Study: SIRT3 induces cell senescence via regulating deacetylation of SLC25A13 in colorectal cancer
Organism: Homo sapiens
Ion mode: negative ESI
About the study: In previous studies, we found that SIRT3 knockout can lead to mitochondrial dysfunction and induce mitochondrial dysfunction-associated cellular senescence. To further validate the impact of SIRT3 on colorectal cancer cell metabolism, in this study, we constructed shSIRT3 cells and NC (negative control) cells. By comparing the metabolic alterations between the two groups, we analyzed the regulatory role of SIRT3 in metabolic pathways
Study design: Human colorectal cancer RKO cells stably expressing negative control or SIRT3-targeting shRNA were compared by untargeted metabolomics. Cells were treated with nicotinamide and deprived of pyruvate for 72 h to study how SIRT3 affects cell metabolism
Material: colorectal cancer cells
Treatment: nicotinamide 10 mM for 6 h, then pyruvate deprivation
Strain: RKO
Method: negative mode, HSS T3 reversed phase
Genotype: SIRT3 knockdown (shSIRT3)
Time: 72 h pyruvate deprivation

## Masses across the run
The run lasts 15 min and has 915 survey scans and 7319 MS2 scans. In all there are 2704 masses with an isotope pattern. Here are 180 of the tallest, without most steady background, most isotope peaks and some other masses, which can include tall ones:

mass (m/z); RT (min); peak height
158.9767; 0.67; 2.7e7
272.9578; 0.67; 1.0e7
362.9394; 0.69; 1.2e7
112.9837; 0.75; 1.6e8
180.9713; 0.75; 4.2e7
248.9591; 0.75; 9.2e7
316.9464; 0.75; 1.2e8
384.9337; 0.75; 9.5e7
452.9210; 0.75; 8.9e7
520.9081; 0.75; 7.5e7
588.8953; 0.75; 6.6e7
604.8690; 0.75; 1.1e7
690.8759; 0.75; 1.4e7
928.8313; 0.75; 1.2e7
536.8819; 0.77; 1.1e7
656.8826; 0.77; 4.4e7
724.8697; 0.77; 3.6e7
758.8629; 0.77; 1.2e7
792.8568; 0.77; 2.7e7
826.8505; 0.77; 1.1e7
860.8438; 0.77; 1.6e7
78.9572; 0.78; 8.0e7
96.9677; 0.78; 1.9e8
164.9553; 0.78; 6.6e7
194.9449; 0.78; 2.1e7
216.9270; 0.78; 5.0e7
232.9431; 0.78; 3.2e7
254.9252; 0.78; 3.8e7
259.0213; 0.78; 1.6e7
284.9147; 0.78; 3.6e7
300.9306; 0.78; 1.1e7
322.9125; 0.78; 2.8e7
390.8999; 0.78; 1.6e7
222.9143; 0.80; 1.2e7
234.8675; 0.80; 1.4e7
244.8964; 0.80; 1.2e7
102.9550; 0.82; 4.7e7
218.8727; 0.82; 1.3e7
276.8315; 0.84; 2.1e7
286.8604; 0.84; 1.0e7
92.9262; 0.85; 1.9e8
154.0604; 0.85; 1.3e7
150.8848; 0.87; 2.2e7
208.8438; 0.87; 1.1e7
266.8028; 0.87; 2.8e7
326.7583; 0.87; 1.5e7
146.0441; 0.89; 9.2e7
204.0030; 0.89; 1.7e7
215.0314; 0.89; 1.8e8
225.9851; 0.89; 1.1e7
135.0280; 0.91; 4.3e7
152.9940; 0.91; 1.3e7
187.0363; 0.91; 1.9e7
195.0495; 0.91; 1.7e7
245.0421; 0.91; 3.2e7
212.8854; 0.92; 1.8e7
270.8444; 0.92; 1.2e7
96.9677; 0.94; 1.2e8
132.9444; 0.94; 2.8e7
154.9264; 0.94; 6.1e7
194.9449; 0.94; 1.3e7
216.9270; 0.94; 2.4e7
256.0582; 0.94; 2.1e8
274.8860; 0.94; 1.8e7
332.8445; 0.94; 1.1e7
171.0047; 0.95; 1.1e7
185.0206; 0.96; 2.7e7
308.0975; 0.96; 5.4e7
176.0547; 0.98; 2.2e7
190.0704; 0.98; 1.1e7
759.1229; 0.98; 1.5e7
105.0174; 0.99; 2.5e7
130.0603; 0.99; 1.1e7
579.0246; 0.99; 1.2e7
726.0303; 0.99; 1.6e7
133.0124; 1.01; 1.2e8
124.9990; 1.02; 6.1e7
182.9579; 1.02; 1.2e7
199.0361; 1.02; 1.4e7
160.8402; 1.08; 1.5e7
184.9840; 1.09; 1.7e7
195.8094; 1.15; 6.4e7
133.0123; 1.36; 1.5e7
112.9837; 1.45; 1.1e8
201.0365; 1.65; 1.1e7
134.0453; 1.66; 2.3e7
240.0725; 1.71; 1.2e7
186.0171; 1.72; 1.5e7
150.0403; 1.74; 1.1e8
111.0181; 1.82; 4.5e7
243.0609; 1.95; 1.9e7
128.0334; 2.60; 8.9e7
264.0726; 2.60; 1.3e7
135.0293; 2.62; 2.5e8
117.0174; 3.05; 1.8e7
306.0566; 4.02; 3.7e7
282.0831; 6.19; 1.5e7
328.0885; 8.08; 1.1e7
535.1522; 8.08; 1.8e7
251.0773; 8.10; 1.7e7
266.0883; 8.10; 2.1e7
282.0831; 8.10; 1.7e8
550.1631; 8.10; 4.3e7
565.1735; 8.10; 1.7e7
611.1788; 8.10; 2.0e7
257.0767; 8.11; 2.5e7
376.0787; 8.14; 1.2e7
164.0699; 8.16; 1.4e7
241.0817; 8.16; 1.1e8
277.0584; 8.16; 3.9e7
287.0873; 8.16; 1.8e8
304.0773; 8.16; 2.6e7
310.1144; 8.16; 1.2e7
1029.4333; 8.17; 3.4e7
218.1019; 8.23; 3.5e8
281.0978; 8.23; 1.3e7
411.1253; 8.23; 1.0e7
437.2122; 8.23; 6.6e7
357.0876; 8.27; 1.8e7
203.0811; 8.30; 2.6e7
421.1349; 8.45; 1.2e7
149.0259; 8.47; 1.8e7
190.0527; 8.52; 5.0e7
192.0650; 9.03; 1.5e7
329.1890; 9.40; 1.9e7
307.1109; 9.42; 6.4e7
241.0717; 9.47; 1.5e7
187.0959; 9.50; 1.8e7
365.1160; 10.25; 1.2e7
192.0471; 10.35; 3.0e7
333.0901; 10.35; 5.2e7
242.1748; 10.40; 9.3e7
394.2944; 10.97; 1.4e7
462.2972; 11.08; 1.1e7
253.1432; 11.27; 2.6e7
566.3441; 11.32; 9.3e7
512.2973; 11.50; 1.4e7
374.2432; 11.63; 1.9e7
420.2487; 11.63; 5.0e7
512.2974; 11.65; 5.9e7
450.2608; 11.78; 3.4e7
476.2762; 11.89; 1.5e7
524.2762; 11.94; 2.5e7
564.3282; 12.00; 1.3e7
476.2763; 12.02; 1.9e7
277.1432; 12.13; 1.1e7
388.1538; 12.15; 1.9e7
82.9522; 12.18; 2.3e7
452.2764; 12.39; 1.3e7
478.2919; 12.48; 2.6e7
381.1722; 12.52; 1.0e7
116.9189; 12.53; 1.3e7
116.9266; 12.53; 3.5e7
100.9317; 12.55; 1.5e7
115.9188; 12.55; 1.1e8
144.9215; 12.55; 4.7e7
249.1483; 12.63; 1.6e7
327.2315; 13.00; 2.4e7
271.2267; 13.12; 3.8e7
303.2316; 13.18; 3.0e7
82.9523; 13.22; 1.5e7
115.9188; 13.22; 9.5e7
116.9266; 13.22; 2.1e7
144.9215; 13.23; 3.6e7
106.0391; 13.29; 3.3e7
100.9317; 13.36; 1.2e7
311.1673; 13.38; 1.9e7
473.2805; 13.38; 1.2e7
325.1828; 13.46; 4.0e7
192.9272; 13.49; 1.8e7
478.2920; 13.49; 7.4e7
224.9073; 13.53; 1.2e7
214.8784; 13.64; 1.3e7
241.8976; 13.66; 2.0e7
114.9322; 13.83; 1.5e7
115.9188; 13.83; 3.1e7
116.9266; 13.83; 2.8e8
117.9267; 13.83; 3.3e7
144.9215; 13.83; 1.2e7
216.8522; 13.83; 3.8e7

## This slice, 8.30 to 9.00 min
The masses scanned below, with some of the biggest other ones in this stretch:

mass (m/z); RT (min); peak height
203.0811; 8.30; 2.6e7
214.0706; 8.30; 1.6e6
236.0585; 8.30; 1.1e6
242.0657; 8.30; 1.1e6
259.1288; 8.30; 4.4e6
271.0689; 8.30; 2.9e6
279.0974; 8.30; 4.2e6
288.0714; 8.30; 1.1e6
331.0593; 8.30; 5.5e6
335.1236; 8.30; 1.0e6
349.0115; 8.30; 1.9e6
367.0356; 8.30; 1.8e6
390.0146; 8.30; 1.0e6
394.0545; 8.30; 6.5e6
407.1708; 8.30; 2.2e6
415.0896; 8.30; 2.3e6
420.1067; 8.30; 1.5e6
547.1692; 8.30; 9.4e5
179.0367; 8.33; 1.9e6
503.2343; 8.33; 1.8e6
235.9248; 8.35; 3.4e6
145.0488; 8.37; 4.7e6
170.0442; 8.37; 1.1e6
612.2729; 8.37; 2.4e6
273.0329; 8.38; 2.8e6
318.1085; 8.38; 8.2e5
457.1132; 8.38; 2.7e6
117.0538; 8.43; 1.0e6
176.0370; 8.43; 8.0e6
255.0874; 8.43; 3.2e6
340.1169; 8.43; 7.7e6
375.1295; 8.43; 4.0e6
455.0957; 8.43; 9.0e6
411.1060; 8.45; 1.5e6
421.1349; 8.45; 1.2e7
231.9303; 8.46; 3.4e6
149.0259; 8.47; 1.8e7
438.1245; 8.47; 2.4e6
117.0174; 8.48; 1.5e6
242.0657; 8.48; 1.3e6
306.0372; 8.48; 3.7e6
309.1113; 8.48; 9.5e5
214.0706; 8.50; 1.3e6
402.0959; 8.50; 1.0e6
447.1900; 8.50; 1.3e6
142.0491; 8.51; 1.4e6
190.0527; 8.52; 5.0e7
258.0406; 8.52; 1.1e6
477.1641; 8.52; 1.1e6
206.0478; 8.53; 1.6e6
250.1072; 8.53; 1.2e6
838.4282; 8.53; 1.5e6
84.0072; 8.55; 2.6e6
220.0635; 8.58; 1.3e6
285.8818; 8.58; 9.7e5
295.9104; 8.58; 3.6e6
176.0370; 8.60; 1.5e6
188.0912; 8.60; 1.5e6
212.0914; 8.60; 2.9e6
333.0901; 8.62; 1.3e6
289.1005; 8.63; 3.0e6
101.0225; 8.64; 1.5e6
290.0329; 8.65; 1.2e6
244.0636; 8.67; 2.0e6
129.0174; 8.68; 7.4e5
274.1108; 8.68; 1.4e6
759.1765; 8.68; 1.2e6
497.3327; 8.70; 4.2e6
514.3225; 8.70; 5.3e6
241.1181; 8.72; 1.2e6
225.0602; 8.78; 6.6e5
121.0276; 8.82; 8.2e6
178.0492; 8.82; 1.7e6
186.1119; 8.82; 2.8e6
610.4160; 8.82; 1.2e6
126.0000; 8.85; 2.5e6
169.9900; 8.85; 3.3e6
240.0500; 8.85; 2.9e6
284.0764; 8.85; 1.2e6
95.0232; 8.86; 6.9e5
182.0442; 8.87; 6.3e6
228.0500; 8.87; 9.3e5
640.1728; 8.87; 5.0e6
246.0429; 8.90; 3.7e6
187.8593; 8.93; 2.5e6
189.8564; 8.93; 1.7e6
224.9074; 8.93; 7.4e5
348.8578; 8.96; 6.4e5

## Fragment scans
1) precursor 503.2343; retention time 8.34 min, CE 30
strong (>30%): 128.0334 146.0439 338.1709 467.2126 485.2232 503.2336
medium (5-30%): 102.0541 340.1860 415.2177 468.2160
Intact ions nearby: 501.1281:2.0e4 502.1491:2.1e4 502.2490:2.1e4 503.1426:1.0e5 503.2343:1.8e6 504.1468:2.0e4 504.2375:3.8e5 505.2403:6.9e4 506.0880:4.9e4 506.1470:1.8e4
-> Mass differences fit H2O to 485.2232, 2 H2O to 467.2126.

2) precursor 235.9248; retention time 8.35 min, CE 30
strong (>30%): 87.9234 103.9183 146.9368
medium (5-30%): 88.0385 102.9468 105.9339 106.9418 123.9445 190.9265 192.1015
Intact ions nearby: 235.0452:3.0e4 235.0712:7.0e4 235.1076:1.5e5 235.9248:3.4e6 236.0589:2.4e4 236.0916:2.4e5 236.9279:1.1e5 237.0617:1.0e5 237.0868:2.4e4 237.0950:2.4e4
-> Likely inorganic or metal-containing ion.

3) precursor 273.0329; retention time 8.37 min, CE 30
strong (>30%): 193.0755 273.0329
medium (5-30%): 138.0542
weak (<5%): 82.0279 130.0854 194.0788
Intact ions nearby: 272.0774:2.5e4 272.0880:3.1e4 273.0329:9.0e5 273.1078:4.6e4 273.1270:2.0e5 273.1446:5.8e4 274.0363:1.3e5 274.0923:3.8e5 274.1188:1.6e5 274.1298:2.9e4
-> Best structure, with high confidence: Ensulizole, O=S(=O)(O)c1ccc2nc(-c3ccccc3)[nH]c2c1 (C13H10N2O3S, [M-H]-). Class: Benzimidazoles.
Structure candidates for C13H10N2O3S [M-H]-, most likely first:
- 0.90 Ensulizole, O=S(=O)(O)c1ccc2nc(-c3ccccc3)[nH]c2c1
- 0.10 other
Assigned peaks:
- 193.0755 C13H9N2- from *c1ccc2nc(-c3ccccc3)[nH]c2c1
- 273.0329 C13H9N2O3S- (precursor)

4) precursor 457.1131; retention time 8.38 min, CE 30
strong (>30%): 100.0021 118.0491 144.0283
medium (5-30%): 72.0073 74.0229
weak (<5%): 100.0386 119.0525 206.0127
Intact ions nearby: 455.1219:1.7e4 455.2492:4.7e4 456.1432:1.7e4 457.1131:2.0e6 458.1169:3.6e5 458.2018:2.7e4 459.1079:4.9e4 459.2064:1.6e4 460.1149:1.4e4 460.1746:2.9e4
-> Not annotated.

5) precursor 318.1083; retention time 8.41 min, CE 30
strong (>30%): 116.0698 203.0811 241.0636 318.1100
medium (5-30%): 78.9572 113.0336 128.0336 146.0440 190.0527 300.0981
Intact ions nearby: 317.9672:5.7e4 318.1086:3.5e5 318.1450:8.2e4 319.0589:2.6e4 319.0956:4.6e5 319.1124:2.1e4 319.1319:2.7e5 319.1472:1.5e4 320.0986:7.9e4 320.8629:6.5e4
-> The ion is C15H16N3O5-. A better scan would help confirm this.

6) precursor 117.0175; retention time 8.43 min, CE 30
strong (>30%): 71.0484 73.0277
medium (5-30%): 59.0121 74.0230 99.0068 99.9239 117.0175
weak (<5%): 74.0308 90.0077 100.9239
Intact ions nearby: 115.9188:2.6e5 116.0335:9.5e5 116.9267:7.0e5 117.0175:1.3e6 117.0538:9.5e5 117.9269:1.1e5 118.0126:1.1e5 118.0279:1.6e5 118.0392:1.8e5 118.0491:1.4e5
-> Likely inorganic or metal-containing ion. A better scan would help confirm this. The spectrum may be mixed.

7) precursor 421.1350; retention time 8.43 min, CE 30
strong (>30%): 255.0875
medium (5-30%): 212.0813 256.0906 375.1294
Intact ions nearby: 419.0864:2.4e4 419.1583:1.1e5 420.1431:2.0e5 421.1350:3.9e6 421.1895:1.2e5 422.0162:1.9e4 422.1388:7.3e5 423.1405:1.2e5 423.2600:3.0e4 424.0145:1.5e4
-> The ion is C18H21N4O8-. Class: Pteridines and derivatives.
Assigned peaks:
- 212.0813 C12H10N3O-
- 255.0875 C13H11N4O2- loss of C5H10O6
- 375.1294 C17H19N4O6- loss of CH2O2

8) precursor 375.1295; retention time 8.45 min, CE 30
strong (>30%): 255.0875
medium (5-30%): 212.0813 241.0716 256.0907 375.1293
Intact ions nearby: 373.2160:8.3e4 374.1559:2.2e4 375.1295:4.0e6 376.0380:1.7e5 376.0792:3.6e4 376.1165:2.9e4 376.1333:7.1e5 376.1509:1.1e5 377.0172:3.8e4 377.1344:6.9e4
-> Appears at about the same time as scan 7, and together they fit one molecule, C17H20N4O6, as [M+HCOO]- there and [M-H]- here. Likely Riboflavin, Cc1cc2nc3c(=O)[nH]c(=O)nc-3n(CC(O)C(O)C(O)CO)c2cc1C (C17H20N4O6, [M-H]-). Class: Pteridines and derivatives.
Structure candidates for C17H20N4O6 [M-H]-, most likely first:
- 0.79 Riboflavin, Cc1cc2nc3c(=O)[nH]c(=O)nc-3n(CC(O)C(O)C(O)CO)c2cc1C
- 0.07 Cc1cc(CC(O)C(O)C(O)CO)c2nc3[nH]c(=O)[nH]c(=O)c3nc2c1C
- 0.04 Cc1cc2nc(-c3nnco3)c(=O)n(CC(O)C(O)C(O)CO)c2cc1C
- 0.10 other
Assigned peaks:
- 212.0813 C12H10N3O- loss of C5H9NO5
- 241.0716 C12H9N4O2- from *n1c2nc(=O)[nH]c(=O)c-2nc2cc(C)c(C)cc21
- 255.0875 C13H11N4O2- from *Cn1c2nc(=O)[nH]c(=O)c-2nc2cc(C)c(C)cc21
- 375.1293 C17H19N4O6- (precursor)

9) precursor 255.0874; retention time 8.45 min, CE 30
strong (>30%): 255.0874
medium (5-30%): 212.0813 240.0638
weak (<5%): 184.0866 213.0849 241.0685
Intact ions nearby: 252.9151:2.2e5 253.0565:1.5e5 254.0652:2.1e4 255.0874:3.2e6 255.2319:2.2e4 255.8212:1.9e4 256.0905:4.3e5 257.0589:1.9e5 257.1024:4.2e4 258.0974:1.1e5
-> Elutes with scan 8, whose fragments include this mass, so it may be a piece broken off in the ion source. From this scan alone: Tentatively Lumiflavin, Cc1cc2nc3c(O)nc(=O)nc-3n(C)c2cc1C (C13H12N4O2, [M-H]-).
Structure candidates for C13H12N4O2 [M-H]-, most likely first:
- 0.61 Lumiflavin, Cc1cc2nc3c(O)nc(=O)nc-3n(C)c2cc1C
- 0.05 8-benzyl-3-methyl-7H-purine-2,6-dione, Cn1c(=O)[nH]c(=O)c2[nH]c(Cc3ccccc3)nc21
- 0.04 1,7,8-trimethylbenzo[g]pteridine-2,4-dione, Cc1cc2nc3c(=O)[nH]c(=O)n(C)c3nc2cc1C
- 0.30 other
Assigned peaks:
- 184.0866 C11H10N3- loss of C2HNO2
- 212.0813 C12H10N3O- loss of HNCO
- 240.0638 C12H8N4O2-•
- 255.0874 C13H11N4O2- (precursor)

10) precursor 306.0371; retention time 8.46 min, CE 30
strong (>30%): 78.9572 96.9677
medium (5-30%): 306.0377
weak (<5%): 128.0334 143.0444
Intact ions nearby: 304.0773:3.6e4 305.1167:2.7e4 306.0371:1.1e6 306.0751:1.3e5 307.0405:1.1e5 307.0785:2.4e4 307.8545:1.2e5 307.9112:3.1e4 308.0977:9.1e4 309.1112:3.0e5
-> Ion C10H13NO8P-, likely [M-H]- of C10H14NO8P; structure open. Some main peaks are unassigned, so the spectrum may be mixed.

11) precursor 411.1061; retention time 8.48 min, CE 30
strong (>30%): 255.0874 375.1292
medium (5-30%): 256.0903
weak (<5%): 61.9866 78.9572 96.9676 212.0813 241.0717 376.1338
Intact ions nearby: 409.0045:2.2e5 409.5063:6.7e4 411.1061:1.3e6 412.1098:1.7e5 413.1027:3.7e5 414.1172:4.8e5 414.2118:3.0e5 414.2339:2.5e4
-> Appears at about the same time as scan 8, and the two masses fit one molecule, C17H20N4O6, as [M-H]- there and [M+Cl]- here. Likely Riboflavin, Cc1cc2nc3c(=O)[nH]c(=O)nc-3n(CC(O)C(O)C(O)CO)c2cc1C (C17H20N4O6, [M+Cl]-). Class: Pteridines and derivatives.
Structure candidates for C17H20N4O6 [M+Cl]-, most likely first:
- 0.74 Riboflavin, Cc1cc2nc3c(=O)[nH]c(=O)nc-3n(CC(O)C(O)C(O)CO)c2cc1C
- 0.07 Cc1cc2nc(-c3nnco3)c(=O)n(CC(O)C(O)C(O)CO)c2cc1C
- 0.05 Cc1cc(CC(O)C(O)C(O)CO)c2nc3[nH]c(=O)[nH]c(=O)c3nc2c1C
- 0.05 Cc1cc2nc3[nH]c(=O)n(CC(O)C(O)C(O)CO)c(=O)c3nc2cc1C
- 0.04 Cc1cccc2c1nc1c(=O)n(C)c(=O)nc-1n2CC(O)C(O)C(O)CO
- 0.05 other
Assigned peaks:
- 212.0813 C12H10N3O- loss of C5H10ClNO5
- 255.0874 C13H11N4O2- from *Cn1c2nc(=O)[nH]c(=O)c-2nc2cc(C)c(C)cc21
- 375.1292 C17H19N4O6- loss of HCl

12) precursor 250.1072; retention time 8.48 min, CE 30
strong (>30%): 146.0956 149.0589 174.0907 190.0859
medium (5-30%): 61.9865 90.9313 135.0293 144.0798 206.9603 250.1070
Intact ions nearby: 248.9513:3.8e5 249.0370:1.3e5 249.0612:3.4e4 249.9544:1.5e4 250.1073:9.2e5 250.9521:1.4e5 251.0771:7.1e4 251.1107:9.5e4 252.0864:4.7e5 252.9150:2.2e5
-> The ion is C13H16NO4-. Class: Carboxylic acids and derivatives.
Assigned peaks:
- 146.0956 C10H12N- loss of C3H4O4
- 149.0589 C9H9O2- loss of C4H7NO2
- 174.0907 C11H12NO- loss of C2H4O3
- 190.0859 C11H12NO2- loss of C2H4O2
- 250.1070 C13H16NO4- (precursor)

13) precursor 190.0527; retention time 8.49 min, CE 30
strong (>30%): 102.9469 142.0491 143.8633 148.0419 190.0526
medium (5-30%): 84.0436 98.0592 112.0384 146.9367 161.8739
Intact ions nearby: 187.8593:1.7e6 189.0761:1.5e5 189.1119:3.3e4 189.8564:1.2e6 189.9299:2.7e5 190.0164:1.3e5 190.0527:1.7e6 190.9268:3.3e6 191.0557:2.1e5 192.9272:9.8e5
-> Mass differences fit C2H2O to 148.0419, CH4S to 142.0491.

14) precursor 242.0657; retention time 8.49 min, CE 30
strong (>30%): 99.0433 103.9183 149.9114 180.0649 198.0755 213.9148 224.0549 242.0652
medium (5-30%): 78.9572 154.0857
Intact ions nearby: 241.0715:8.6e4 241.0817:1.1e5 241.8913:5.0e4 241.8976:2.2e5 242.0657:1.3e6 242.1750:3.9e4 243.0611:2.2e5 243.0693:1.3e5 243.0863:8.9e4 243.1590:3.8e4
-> The ion is C10H12NO6-.
Assigned peaks:
- 154.0857 C8H12NO2- loss of C2O4
- 180.0649 C9H10NO3- loss of CH2O3
- 198.0755 C9H12NO4- loss of CO2
- 224.0549 C10H10NO5- loss of H2O
- 242.0652 C10H12NO6- (precursor)

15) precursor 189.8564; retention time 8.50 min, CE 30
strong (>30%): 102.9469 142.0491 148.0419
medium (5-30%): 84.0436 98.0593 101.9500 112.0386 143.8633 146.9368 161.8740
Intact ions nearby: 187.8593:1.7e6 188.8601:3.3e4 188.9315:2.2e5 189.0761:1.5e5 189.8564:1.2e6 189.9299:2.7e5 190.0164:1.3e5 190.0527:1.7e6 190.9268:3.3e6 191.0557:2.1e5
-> Likely inorganic or metal-containing ion. A better scan would help confirm this. The spectrum may be mixed.

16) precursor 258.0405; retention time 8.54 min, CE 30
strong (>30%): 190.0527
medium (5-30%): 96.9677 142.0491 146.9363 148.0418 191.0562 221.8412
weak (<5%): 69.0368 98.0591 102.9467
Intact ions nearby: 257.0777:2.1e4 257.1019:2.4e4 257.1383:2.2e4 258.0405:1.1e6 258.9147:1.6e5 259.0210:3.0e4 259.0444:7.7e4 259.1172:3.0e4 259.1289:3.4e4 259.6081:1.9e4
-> Likely N-acetyl-dl-methionine, CSCCC(NC(C)=O)C(=O)O (C7H13NO3S, [M-H+HCOONa]-). Class: Carboxylic acids and derivatives. This ion alone may not settle the call.
Assigned peaks:
- 142.0491 C6H8NO3- from *CCC(NC(C)=O)C(=O)O
- 146.9363 CNaO5S- loss of C7H13N
- 148.0418 C5H10NO2S- from *NC(CCSC)C(=O)O
- 190.0527 C7H12NO3S- loss of CHNaO2

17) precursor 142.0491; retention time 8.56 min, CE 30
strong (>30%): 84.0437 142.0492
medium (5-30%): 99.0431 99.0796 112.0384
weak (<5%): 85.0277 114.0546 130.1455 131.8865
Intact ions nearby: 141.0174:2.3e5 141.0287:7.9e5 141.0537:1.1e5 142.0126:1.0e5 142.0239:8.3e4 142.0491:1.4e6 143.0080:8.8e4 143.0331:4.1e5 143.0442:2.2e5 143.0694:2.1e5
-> Mass differences fit CO to 114.0546, CH2O to 112.0384, HNCO to 99.0431.

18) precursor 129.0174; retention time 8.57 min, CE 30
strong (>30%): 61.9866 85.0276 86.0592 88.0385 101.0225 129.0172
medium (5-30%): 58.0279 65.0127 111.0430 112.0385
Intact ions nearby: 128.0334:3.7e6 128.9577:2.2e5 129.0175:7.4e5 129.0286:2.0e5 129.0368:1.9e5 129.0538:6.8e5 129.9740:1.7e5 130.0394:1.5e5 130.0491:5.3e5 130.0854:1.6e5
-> Mass differences fit CO to 101.0225, CO2 to 85.0276. The spectrum may be mixed.

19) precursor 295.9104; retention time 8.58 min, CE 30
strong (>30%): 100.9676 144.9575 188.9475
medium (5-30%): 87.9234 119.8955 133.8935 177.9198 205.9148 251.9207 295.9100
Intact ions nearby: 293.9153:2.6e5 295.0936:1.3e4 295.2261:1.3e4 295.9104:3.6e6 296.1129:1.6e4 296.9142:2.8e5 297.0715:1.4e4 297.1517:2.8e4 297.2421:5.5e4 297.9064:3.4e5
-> Likely inorganic or metal-containing ion.

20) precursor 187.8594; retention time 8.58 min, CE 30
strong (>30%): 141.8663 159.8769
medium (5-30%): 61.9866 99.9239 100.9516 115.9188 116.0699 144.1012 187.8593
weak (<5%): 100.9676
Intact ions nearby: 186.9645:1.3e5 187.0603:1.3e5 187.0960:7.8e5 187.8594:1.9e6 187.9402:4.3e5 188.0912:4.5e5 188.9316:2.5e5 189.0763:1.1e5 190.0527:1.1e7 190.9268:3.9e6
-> Likely inorganic or metal-containing ion. The spectrum may be mixed.

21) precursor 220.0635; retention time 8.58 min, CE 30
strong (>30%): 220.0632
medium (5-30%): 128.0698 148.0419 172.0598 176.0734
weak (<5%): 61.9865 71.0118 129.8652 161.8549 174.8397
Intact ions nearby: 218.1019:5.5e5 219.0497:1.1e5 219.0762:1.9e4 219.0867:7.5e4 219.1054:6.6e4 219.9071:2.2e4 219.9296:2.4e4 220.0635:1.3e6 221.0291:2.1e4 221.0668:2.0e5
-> Mass differences fit CO2 to 176.0734, CH4S to 172.0598.

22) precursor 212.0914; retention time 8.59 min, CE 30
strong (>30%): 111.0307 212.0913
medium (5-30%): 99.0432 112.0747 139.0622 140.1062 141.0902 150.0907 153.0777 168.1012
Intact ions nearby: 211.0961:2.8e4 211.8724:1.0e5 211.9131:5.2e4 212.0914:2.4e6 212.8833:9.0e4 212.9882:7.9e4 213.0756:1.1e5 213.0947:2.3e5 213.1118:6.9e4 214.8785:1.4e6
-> Mass differences fit CO2 to 168.1012.

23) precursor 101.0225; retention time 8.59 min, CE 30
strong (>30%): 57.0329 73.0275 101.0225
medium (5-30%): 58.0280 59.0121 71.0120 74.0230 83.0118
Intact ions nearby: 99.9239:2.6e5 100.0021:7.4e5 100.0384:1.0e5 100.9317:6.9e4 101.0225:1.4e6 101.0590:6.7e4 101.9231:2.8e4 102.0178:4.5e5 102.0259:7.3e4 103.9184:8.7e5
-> Mass differences fit CO to 73.0275, CH2O to 71.0120, C2H2O to 59.0121, CO2 to 57.0329.

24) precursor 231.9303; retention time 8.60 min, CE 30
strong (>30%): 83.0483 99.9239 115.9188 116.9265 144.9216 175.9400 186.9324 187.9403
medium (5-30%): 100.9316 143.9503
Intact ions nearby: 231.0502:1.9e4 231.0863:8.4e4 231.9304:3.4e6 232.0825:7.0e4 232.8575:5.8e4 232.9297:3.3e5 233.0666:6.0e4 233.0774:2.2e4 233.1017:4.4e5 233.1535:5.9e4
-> Likely inorganic or metal-containing ion.

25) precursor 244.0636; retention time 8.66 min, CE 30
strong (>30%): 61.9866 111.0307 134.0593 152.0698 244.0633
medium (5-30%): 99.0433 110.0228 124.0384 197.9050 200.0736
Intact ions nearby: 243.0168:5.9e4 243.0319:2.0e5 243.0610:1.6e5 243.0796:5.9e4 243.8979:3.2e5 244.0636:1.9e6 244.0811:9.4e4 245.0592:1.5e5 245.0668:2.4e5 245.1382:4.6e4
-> Mass differences fit CO2 to 200.0736.

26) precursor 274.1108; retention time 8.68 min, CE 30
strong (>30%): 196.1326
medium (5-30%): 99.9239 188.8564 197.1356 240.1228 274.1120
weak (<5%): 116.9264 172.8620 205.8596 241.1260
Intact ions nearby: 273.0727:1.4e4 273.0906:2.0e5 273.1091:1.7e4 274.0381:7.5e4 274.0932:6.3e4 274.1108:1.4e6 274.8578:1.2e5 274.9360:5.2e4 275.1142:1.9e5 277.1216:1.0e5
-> Ranked ion formulas (unconfirmed): C12H20NO4S-, score 0.82. Top candidate: [M-H]- of C12H21NO4S. If C12H20NO4S-: peaks explained: 240.1228 C12H18NO4-, 196.1326 C11H18NO2-. Mass differences fit H2S to 240.1228.

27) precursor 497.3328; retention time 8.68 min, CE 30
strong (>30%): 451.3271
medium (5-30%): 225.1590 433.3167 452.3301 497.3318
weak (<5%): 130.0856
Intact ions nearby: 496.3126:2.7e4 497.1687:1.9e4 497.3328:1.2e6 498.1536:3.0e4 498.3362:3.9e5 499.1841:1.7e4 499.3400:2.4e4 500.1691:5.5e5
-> Ion formula probably C25H45N4O6-.
Assigned peaks:
- 225.1590 C12H21N2O2-
- 433.3167 C24H41N4O3- loss of CH2O2 + H2O
- 451.3271 C24H43N4O4- loss of CH2O2
- 497.3318 C25H45N4O6- (precursor)

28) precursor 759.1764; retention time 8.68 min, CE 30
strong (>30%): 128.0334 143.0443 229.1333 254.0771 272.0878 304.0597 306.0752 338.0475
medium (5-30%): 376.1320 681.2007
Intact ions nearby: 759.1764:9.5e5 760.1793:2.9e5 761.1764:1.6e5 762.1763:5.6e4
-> Not annotated.

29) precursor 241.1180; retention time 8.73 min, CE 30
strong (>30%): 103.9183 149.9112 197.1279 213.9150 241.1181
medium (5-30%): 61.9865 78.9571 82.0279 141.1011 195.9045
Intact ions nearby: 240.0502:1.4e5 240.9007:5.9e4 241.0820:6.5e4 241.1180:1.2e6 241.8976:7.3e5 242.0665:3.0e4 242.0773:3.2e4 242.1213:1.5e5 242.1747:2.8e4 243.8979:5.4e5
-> The ion is C11H17N2O4-. A better scan would help confirm this.

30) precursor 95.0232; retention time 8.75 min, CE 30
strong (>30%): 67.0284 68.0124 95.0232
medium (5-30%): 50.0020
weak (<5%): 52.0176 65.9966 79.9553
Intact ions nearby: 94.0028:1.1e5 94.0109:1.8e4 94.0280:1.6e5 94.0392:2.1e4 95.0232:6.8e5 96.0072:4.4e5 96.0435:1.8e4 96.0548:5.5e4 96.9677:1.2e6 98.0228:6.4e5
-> Mass differences fit HCN to 68.0124, CO to 67.0284, CH3NO to 50.0020.

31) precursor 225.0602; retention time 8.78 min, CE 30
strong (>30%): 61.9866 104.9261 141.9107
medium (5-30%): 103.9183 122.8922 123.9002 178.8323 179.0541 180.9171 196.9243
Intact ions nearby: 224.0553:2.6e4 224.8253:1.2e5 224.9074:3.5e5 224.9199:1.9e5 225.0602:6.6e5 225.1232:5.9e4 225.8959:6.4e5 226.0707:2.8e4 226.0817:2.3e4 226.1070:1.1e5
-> Likely inorganic or metal-containing ion. The spectrum may be mixed.

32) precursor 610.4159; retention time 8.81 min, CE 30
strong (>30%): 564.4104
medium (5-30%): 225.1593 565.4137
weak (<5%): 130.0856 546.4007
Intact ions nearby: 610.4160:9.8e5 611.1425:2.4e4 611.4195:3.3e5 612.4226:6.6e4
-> Ion formula probably C31H56N5O7-.
Assigned peaks:
- 225.1593 C12H21N2O2-
- 564.4104 C30H54N5O5- loss of CH2O2

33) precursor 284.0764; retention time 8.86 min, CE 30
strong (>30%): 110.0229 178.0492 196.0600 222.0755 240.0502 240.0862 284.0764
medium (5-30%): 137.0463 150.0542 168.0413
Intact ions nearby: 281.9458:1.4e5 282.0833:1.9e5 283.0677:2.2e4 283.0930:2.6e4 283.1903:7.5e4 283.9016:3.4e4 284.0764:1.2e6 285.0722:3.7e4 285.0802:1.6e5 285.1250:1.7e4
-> Ion formula probably C12H14NO7-.
Assigned peaks:
- 150.0542 C8H8NO2- loss of C4H6O5
- 168.0413 C8H8O4-•
- 178.0492 C9H8NO3- loss of C3H6O4
- 196.0600 C9H10NO4- loss of C3H4O3
- 222.0755 C11H12NO4- loss of CH2O3
- 240.0502 C10H10NO6- loss of C2H4O
- 240.0862 C11H14NO5- loss of CO2
- 284.0764 C12H14NO7- (precursor)

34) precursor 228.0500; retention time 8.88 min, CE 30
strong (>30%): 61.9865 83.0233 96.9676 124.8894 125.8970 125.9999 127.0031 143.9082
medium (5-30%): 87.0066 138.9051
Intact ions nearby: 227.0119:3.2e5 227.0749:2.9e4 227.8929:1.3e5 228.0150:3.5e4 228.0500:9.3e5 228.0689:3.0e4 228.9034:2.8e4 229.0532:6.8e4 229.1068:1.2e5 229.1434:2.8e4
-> No annotation.

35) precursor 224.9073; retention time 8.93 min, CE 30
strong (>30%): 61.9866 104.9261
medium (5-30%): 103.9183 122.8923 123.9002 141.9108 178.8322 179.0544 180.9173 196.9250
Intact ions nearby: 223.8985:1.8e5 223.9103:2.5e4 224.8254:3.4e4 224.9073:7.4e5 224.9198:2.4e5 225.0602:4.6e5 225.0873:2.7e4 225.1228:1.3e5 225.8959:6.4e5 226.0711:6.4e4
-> Likely inorganic or metal-containing ion. The spectrum may be mixed.

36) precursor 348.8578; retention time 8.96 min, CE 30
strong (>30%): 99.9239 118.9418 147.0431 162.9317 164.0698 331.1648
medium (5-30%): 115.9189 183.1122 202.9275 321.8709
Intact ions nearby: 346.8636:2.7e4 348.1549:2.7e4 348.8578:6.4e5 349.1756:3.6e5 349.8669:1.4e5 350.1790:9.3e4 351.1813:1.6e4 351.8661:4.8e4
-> Likely inorganic or metal-containing ion.

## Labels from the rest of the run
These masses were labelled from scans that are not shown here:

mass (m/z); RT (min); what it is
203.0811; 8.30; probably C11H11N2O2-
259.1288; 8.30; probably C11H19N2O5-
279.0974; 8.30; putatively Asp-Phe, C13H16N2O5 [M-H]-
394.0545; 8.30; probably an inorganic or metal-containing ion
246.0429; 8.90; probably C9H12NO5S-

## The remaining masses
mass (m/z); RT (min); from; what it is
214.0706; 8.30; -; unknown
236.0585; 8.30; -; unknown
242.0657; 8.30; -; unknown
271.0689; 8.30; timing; probably [M-H+HCOONa]- of the molecule that gives 203.0811 (C11H12N2O2)
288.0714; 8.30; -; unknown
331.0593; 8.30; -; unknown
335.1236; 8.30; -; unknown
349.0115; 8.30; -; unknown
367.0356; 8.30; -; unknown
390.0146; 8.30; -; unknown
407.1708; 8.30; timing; probably [2M-H]- of the molecule that gives 203.0811 (C11H12N2O2)
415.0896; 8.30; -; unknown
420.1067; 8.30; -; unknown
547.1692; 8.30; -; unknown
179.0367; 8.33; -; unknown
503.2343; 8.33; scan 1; unknown
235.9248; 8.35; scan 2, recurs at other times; probably an inorganic or metal-containing ion (perhaps background, or a peak's tail)
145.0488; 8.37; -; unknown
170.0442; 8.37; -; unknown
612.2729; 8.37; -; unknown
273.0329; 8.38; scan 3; Ensulizole, C13H10N2O3S [M-H]-, usually a lab contaminant
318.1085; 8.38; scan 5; probably C15H16N3O5-
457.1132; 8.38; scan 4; unknown
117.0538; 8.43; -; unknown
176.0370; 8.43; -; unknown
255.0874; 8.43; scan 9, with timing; tentatively Lumiflavin, C13H12N4O2 [M-H]-, though it may just be an in-source fragment of the molecule that gives 375.1295 (likely Riboflavin)
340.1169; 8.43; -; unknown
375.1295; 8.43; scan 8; likely Riboflavin, C17H20N4O6 [M-H]-
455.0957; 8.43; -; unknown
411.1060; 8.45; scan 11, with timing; probably [M+Cl]- of the molecule that gives 375.1295 (likely Riboflavin)
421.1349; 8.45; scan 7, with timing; probably [M+HCOO]- of the molecule that gives 375.1295 (likely Riboflavin)
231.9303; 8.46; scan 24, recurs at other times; probably an inorganic or metal-containing ion (perhaps background, or a peak's tail)
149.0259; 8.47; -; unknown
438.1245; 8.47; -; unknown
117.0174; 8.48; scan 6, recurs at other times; probably an inorganic or metal-containing ion (perhaps background, or a peak's tail)
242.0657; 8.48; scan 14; C10H12NO6-
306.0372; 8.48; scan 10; probably C10H14NO8P [M-H]- (the spectrum may be mixed)
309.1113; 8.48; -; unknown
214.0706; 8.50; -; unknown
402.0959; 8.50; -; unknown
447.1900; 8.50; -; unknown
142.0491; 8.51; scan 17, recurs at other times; unknown (perhaps background, or a peak's tail)
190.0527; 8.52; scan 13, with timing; probably [M-H]- of the molecule that gives 258.0406 (likely N-acetyl-dl-methionine)
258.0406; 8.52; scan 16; likely N-acetyl-dl-methionine, C7H13NO3S [M-H+HCOONa]-
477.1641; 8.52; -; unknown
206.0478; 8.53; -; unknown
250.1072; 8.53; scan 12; C13H16NO4-
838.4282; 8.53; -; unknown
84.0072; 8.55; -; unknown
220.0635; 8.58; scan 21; unknown
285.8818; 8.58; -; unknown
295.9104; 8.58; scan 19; probably an inorganic or metal-containing ion
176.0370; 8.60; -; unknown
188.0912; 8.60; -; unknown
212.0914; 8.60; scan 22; unknown
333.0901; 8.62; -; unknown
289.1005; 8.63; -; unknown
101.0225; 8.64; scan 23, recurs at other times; unknown (perhaps background, or a peak's tail)
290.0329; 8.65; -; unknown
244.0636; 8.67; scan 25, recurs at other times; unknown (perhaps background, or a peak's tail)
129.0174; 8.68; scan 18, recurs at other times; unknown (perhaps background, or a peak's tail)
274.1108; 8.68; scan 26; unknown
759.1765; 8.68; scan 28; unknown
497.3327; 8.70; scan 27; tentatively C25H45N4O6-
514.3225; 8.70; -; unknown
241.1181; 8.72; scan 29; probably C11H17N2O4-
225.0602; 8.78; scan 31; probably an inorganic or metal-containing ion
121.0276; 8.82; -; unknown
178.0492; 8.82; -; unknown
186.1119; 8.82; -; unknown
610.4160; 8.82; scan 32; tentatively C31H56N5O7-
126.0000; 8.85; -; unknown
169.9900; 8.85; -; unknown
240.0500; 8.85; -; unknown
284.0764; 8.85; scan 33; tentatively C12H14NO7-
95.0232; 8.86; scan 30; unknown
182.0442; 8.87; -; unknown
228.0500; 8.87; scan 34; unknown
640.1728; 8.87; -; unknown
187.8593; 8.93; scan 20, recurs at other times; probably an inorganic or metal-containing ion (perhaps background, or a peak's tail)
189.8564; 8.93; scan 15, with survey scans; probably an isotope peak of 187.8593
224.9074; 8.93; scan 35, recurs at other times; probably an inorganic or metal-containing ion (perhaps background, or a peak's tail)
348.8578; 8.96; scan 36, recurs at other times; probably an inorganic or metal-containing ion (perhaps background, or a peak's tail)

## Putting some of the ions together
- At 8.30 min, 3 masses probably come from one molecule, C11H12N2O2: 203.0811 [M-H]-, 271.0689 [M-H+HCOONa]- and 407.1708 [2M-H]-.
- At 8.43 min, 3 masses probably come from one molecule, likely Riboflavin (C17H20N4O6): 375.1295 [M-H]-, 421.1349 [M+HCOO]- and 411.1060 [M+Cl]-.
- At 8.52 min, 2 masses probably come from one molecule, likely N-acetyl-dl-methionine (C7H13NO3S): 258.0406 [M-H+HCOONa]- and 190.0527 [M-H]-.